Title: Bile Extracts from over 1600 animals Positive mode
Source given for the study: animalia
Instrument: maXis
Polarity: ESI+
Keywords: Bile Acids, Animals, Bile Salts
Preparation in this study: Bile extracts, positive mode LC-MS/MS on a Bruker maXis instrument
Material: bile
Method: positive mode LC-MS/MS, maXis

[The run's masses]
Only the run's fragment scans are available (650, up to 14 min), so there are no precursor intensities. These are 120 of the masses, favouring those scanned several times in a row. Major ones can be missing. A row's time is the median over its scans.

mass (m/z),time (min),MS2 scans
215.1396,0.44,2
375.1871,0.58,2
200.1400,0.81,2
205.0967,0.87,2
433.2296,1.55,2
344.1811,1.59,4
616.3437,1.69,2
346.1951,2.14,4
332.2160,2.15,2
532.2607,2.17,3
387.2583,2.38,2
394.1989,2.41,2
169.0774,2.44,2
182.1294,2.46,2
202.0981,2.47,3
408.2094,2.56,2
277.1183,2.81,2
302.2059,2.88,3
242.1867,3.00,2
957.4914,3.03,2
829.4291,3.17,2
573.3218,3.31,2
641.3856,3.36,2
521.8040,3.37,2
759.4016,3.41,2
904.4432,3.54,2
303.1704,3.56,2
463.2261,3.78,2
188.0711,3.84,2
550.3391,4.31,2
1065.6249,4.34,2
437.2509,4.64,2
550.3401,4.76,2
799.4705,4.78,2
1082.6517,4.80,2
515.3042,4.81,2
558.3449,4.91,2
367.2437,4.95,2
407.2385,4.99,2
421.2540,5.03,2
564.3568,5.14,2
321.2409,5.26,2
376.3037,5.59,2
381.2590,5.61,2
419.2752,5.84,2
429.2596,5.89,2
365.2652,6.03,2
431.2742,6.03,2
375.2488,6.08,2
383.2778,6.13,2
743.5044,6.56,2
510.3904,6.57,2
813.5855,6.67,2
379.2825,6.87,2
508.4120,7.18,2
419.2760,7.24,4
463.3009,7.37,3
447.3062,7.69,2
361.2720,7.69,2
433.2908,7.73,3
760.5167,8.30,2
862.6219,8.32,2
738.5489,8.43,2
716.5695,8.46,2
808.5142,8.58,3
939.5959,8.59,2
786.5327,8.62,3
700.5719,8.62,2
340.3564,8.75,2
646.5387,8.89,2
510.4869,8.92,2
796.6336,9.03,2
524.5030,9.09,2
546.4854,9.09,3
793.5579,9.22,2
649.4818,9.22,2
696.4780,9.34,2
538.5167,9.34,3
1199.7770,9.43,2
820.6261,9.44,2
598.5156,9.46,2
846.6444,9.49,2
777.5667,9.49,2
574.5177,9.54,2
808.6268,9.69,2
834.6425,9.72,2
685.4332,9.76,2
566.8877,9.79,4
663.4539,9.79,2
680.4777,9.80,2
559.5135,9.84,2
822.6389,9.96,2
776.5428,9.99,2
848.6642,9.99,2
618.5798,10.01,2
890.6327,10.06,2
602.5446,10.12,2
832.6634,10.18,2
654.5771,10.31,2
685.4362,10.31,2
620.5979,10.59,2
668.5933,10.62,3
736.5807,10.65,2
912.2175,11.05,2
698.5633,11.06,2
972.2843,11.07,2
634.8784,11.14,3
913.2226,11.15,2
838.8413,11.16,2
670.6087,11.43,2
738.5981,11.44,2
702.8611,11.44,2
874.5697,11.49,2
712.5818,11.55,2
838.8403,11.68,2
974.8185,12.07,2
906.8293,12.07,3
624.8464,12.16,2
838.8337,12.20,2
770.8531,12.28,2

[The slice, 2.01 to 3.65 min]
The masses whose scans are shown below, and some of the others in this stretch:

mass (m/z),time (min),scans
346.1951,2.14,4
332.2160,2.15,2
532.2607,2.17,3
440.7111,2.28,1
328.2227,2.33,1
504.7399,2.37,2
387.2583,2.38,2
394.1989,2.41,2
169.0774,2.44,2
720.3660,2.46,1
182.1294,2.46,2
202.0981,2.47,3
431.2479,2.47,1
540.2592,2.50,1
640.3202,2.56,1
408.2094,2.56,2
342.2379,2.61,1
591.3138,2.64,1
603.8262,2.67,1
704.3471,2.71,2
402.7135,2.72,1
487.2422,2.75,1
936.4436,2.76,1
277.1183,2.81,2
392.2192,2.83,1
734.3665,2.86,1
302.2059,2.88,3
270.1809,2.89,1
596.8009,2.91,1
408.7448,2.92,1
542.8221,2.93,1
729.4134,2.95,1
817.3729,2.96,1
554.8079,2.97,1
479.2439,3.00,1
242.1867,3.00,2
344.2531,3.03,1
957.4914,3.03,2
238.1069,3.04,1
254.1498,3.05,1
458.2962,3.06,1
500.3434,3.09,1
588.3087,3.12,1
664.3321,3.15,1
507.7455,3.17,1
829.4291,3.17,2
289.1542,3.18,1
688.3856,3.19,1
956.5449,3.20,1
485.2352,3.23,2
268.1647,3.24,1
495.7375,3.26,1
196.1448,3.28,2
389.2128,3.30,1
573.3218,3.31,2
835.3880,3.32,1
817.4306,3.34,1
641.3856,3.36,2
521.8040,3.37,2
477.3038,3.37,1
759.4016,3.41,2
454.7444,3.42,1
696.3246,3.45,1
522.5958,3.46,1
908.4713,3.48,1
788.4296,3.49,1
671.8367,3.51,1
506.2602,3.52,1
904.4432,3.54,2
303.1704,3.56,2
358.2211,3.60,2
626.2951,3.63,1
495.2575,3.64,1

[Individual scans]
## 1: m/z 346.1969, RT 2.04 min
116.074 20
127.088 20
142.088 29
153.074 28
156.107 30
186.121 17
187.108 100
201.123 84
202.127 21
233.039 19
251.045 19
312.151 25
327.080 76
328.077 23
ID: The ion is C15H28N3O6+. This scan alone may not settle the call.

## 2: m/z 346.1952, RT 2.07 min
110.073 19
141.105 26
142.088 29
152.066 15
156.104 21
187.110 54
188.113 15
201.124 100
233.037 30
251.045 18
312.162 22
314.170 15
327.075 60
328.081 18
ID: C15H28N3O6+; most likely C15H27N3O6 as [M+H]+. No structure assigned. This scan alone may not settle the call. Estimated probability 0.90.
Peak assignments:
m/z 314.170 C14H24N3O5+ (CH4O lost)
m/z 201.124 C9H17N2O3+
m/z 152.066 C3H10N3O4+

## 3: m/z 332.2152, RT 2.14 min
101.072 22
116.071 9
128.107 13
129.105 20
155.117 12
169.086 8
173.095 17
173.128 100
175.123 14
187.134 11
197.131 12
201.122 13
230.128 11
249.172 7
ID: Small ions: 116.071 C5H10NO2+, 101.072 C4H9N2O+.

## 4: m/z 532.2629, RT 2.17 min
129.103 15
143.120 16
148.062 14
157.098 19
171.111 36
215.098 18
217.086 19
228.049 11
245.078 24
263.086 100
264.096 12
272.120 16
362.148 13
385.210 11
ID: Small ions: 129.103 C6H13N2O+.

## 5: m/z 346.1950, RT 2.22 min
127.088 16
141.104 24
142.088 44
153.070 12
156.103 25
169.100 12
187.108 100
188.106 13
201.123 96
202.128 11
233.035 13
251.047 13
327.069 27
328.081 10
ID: Ion formula probably C15H28N3O6+. This scan alone may not settle the call. Estimated probability 0.72.
Structure candidates for C15H27N3O6 [M+H]+, most likely first:
Val-Asp-Ile, CCC(C)C(NC(=O)C(CC(=O)O)NC(=O)C(N)C(C)C)C(=O)O 0.20
Leu-Asp-Val, CC(C)CC(N)C(=O)NC(CC(=O)O)C(=O)NC(C(=O)O)C(C)C 0.08
Val-Asp-Leu, CC(C)CC(NC(=O)C(CC(=O)O)NC(=O)C(N)C(C)C)C(=O)O 0.03
Ile-Asp-Val, CCC(C)C(N)C(=O)NC(CC(=O)O)C(=O)NC(C(=O)O)C(C)C 0.03
something else 0.66
Peak assignments:
m/z 201.123 C9H17N2O3+
m/z 188.106 C12H14NO+
m/z 187.108 C8H15N2O3+
m/z 169.100 C13H13+
m/z 153.070 C12H9+

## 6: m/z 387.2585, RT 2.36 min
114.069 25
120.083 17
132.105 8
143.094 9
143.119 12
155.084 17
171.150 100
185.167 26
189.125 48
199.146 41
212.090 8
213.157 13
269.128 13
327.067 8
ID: No annotation.

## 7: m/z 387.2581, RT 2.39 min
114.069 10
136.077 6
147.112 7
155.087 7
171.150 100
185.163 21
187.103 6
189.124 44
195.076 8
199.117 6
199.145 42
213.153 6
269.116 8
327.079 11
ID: Small ions: 171.150 C9H19N2O+, 147.112 C6H15N2O2+.

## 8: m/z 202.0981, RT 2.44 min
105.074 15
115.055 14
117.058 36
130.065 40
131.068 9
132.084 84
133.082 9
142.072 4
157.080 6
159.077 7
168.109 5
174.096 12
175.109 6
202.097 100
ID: Ion formula probably C11H12N3O+. This scan alone may not settle the call.

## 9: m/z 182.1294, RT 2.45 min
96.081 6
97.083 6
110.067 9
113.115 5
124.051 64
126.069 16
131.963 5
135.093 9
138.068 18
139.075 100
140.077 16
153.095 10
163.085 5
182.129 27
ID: C9H16N3O+; most likely C9H15N3O as [M+H]+. No structure assigned. This scan alone may not settle the call. Estimated probability 0.92.
Peak assignments:
m/z 182.129 precursor
m/z 135.093 C8H11N2+ (CH5NO lost)
m/z 124.051 C5H6N3O+ (C4H10 lost)
m/z 96.081 C6H10N+ (C3H6N2O lost)

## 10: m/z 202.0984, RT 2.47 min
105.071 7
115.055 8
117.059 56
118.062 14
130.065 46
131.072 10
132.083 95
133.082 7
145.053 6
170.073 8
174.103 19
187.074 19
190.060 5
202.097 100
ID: Ion formula probably C11H12N3O+. This scan alone may not settle the call.

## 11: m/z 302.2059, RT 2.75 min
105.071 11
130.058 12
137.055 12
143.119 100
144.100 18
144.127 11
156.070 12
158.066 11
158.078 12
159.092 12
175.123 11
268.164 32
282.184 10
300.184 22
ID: C14H28N3O4+; most likely C14H27N3O4 as [M+H]+. No structure assigned. This scan alone may not settle the call. Estimated probability 0.73.
Structure candidates for C14H27N3O4 [M+H]+, most likely first:
Gly-Ile-Ile, CCC(C)C(NC(=O)C(NC(=O)CN)C(C)CC)C(=O)O 0.11
Gly-Ile-Leu, CCC(C)C(NC(=O)CN)C(=O)NC(CC(C)C)C(=O)O 0.10
Gly-Leu-Ile, CCC(C)C(NC(=O)C(CC(C)C)NC(=O)CN)C(=O)O 0.08
Ala-Val-Ile, CCC(C)C(NC(=O)C(NC(=O)C(C)N)C(C)C)C(=O)O 0.06
Gly-Leu-Leu, CC(C)CC(NC(=O)C(CC(C)C)NC(=O)CN)C(=O)O 0.04
something else 0.61
Peak assignments:
m/z 268.164 C13H22N3O3+
m/z 175.123 C11H15N2+
m/z 159.092 C10H11N2+
m/z 144.100 C7H14NO2+
m/z 143.119 C7H15N2O+
m/z 137.055 C3H9N2O4+
m/z 105.071 C8H9+

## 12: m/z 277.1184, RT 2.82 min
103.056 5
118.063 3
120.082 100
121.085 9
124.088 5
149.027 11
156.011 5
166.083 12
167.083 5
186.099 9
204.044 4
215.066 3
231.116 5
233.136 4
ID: Ion formula probably C14H17N2O4+. Estimated probability 0.54. Likely class: Carboxylic acids and derivatives.
Peak assignments:
m/z 167.083 C8H11N2O2+
m/z 120.082 C8H10N+

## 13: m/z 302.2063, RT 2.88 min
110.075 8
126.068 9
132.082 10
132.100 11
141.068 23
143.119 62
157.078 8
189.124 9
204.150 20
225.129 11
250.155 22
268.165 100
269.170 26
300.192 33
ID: C14H28N3O4+; most likely C14H27N3O4 as [M+H]+. No structure assigned. This scan alone may not settle the call. Estimated probability 0.71.
Structure candidates for C14H27N3O4 [M+H]+, most likely first:
Val-Ala-Ile, CCC(C)C(NC(=O)C(C)NC(=O)C(N)C(C)C)C(=O)O 0.15
Gly-Ile-Ile, CCC(C)C(NC(=O)C(NC(=O)CN)C(C)CC)C(=O)O 0.05
Gly-Leu-Ile, CCC(C)C(NC(=O)C(CC(C)C)NC(=O)CN)C(=O)O 0.03
something else 0.77
Peak assignments:
m/z 268.165 C13H22N3O3+
m/z 250.155 C13H20N3O2+
m/z 204.150 C12H18N3+
m/z 189.124 C8H17N2O3+
m/z 143.119 C7H15N2O+

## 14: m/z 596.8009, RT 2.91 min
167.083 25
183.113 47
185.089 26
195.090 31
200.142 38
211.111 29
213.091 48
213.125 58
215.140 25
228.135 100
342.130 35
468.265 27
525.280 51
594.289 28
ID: No annotation.

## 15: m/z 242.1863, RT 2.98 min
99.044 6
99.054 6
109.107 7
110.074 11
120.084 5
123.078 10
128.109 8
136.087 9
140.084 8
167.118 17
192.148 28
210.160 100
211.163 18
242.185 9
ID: Precursor loses CH4O to 210.160. Ranked ion formulas (unconfirmed): C12H24N3O2+, score 0.26.

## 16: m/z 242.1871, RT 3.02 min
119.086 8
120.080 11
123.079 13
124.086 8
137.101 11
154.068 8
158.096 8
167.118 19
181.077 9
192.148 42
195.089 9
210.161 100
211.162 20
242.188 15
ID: Precursor loses CH4O to 210.161.

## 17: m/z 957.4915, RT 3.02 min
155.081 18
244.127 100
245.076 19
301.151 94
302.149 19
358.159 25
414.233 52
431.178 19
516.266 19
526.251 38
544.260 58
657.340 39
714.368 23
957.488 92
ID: C46H69N8O14+; most likely C23H34N4O7 as [2M+H]+. No structure assigned. Another ion of the same compound would help confirm this. Estimated probability 0.80.
Peak assignments:
m/z 957.488 precursor
m/z 302.149 C16H20N3O3+
m/z 155.081 C7H11N2O2+

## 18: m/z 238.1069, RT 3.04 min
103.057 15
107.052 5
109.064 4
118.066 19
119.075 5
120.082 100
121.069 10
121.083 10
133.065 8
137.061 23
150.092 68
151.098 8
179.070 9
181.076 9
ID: C12H16NO4+; most likely C12H15NO4 as [M+H]+. No structure assigned. Estimated probability 0.95. Likely class: Carboxylic acids and derivatives.
Peak assignments:
m/z 179.070 C10H11O3+ (C2H5NO lost)
m/z 150.092 C9H12NO+ (C3H4O3 lost)
m/z 137.061 C8H9O2+
m/z 133.065 C9H9O+
m/z 120.082 C8H10N+
m/z 118.066 C8H8N+

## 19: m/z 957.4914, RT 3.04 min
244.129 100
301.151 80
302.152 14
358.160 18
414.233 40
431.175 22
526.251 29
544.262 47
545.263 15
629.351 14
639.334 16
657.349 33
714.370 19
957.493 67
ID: C46H69N8O14+; most likely C23H34N4O7 as [2M+H]+. No structure assigned. Another ion of the same compound would help confirm this. Estimated probability 0.77.

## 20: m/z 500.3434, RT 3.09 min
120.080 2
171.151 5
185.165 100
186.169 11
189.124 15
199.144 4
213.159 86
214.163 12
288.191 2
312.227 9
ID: C24H46N5O6+; most likely C24H45N5O6 as [M+H]+. No structure assigned. Estimated probability 0.95.
Structure candidates for C24H45N5O6 [M+H]+, most likely first:
CC(C)CC(N)C(=O)NC(C(=O)NC(C(=O)NC(CC(C)C)C(=O)NCC(=O)O)C(C)C)C(C)C (in silico) 0.06
CCC(C)C(NC(=O)C(N)C(C)C)C(=O)NC(C(=O)NC(C(=O)NCC(=O)O)C(C)CC)C(C)C 0.04
something else 0.90
Peak assignments:
m/z 312.227 C16H30N3O3+
m/z 213.159 C11H21N2O2+
m/z 199.144 C10H19N2O2+
m/z 189.124 C8H17N2O3+
m/z 185.165 C10H21N2O+

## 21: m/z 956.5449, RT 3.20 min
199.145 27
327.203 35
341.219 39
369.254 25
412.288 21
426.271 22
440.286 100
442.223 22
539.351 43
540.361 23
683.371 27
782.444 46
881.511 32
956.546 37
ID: C42H74N11O14+; most likely C21H35N5O7 as [2M+NH4]+. No structure assigned. Another ion of the same compound would help confirm this. Estimated probability 0.74.
Peak assignments:
m/z 956.546 precursor
m/z 881.511 C40H69N10O12+ (C2H5NO2 lost)
m/z 199.145 C10H19N2O2+

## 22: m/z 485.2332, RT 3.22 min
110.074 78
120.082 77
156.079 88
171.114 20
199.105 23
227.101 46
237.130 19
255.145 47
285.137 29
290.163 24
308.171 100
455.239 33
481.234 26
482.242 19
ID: Unassigned.

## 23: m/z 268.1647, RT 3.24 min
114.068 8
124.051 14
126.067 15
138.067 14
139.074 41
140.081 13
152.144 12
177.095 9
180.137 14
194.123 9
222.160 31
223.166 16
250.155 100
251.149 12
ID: C13H22N3O3+; most likely C13H21N3O3 as [M+H]+. No structure assigned. Estimated probability 0.91.
Peak assignments:
m/z 250.155 C13H20N3O2+ (H2O lost)
m/z 222.160 C12H20N3O+ (CH2O2 lost)
m/z 180.137 C11H18NO+ (C2H4N2O2 lost)
m/z 152.144 C10H18N+
m/z 139.074 C8H11O2+
m/z 126.067 C5H8N3O+
m/z 124.051 C5H6N3O+

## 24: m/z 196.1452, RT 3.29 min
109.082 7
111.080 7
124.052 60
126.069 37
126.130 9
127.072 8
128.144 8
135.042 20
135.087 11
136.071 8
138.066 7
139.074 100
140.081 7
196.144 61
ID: Ion formula probably C10H18N3O+. This scan alone may not settle the call.

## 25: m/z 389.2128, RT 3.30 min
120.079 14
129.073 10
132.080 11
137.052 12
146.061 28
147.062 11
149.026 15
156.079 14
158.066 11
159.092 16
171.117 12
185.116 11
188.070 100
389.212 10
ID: Small ions: 171.117 C13H15+.

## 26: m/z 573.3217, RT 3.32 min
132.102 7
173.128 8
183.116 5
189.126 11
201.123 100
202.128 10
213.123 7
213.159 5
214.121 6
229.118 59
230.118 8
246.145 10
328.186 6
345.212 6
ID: Not annotated.

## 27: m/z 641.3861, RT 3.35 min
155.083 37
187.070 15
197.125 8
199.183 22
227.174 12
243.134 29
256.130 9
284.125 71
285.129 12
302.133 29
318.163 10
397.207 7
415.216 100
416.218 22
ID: C30H53N6O9+; most likely C30H52N6O9 as [M+H]+. No structure assigned. Estimated probability 0.92.
Peak assignments:
m/z 256.130 C11H18N3O4+
m/z 227.174 C12H23N2O2+
m/z 197.125 C5H17N4O4+
m/z 187.070 C7H11N2O4+

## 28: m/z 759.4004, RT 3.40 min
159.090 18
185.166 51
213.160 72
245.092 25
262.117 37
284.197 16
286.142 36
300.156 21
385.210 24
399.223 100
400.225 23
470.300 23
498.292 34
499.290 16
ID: Ion formula probably C32H64NaO18+. Another ion of the same compound would help confirm this. Estimated probability 0.67.
Peak assignments:
m/z 399.223 C17H35O10+

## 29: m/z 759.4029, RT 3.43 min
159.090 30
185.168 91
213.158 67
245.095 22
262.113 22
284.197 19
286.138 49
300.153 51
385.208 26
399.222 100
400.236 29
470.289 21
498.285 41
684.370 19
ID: Ion formula probably C32H64NaO18+. Another ion of the same compound would help confirm this. Estimated probability 0.70.
Peak assignments:
m/z 399.222 C17H35O10+
m/z 385.208 C16H33O10+

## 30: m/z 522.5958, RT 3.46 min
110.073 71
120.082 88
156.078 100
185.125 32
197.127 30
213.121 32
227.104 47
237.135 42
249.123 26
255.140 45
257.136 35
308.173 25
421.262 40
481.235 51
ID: Ion formula probably C36H76N+. Much of the strong signal is not assigned to this ion.

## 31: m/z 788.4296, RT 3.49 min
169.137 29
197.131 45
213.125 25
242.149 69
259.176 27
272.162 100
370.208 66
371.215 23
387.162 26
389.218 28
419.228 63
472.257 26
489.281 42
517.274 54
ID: Ion formula probably C37H58N9O10+. Estimated probability 0.53.
Peak assignments:
m/z 259.176 C11H23N4O3+
m/z 197.131 C15H17+

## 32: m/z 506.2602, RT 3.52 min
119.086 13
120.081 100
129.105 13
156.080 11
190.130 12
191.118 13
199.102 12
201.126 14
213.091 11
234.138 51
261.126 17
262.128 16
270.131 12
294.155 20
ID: Small ions: 120.081 C8H10N+, 119.086 C9H11+. Commonly read as 120.081 (phenylalanine immonium), though other structures fit.

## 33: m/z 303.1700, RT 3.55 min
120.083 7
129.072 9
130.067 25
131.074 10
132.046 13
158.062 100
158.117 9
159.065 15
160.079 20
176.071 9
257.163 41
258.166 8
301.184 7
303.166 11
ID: C17H23N2O3+; most likely C17H22N2O3 as [M+H]+. No structure assigned.

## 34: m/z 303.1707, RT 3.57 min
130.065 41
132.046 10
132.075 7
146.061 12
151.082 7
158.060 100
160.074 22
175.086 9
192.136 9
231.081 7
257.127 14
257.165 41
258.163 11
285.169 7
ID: C17H23N2O3+; most likely C17H22N2O3 as [M+H]+. No structure assigned. Estimated probability 0.80.
Structure candidates for C17H22N2O3 [M+H]+, most likely first:
COC(=O)C(CC(C)C)NC(=O)c1ccc2ccn(C)c2c1 0.13
something else 0.87
Peak assignments:
m/z 257.165 C16H21N2O+ (CH2O2 lost)
m/z 257.127 C15H17N2O2+ (C2H6O lost)
m/z 175.086 C10H11N2O+
m/z 158.060 C10H8NO+
m/z 146.061 C9H8NO+
m/z 130.065 C9H8N+

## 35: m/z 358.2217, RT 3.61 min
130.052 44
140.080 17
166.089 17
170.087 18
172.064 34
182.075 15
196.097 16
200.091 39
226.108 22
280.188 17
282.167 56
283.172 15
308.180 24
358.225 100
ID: Not annotated.

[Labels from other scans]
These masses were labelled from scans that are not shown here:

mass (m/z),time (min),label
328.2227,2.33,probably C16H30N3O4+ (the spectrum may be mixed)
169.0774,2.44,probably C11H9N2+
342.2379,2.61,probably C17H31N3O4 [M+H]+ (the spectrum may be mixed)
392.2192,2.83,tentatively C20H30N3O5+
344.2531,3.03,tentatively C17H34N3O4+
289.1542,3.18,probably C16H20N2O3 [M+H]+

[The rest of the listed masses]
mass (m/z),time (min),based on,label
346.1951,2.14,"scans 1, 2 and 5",probably C15H27N3O6 [M+H]+
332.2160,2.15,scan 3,unassigned
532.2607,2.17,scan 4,unassigned
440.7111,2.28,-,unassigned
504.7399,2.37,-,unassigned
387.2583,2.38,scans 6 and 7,unassigned
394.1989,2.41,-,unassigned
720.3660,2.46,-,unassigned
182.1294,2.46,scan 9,probably C9H15N3O [M+H]+
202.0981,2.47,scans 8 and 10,tentatively C11H12N3O+
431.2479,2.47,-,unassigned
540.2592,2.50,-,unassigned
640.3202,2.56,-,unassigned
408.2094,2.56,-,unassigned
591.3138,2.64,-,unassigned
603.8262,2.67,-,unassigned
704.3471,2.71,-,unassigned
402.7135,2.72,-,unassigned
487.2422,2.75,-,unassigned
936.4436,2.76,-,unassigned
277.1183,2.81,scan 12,tentatively C14H17N2O4+
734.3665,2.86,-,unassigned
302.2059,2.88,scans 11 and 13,probably C14H27N3O4 [M+H]+
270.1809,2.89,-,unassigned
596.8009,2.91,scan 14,unassigned
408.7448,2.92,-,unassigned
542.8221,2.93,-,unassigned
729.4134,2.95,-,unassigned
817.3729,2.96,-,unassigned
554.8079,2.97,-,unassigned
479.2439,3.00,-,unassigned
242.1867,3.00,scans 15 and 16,unassigned
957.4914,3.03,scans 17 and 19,probably C23H34N4O7 [2M+H]+
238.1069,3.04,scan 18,probably C12H15NO4 [M+H]+
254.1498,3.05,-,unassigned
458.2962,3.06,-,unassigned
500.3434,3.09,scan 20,probably C24H45N5O6 [M+H]+
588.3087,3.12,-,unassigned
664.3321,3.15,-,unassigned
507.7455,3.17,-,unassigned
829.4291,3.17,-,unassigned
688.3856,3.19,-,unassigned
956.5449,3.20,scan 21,probably C21H35N5O7 [2M+NH4]+
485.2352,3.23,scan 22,unassigned
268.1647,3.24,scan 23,probably C13H21N3O3 [M+H]+
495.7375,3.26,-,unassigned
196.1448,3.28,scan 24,tentatively C10H18N3O+
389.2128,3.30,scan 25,unassigned
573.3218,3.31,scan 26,unassigned
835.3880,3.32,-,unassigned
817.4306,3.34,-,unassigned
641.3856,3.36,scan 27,probably C30H52N6O9 [M+H]+
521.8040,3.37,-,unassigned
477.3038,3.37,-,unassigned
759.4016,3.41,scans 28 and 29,tentatively C32H64NaO18+
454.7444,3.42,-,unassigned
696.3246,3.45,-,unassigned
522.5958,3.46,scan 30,tentatively C36H76N+ (the spectrum may be mixed)
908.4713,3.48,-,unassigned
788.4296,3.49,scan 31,tentatively C37H58N9O10+
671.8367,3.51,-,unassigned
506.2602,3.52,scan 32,unassigned
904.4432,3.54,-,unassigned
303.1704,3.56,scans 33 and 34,probably C17H22N2O3 [M+H]+
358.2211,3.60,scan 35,unassigned
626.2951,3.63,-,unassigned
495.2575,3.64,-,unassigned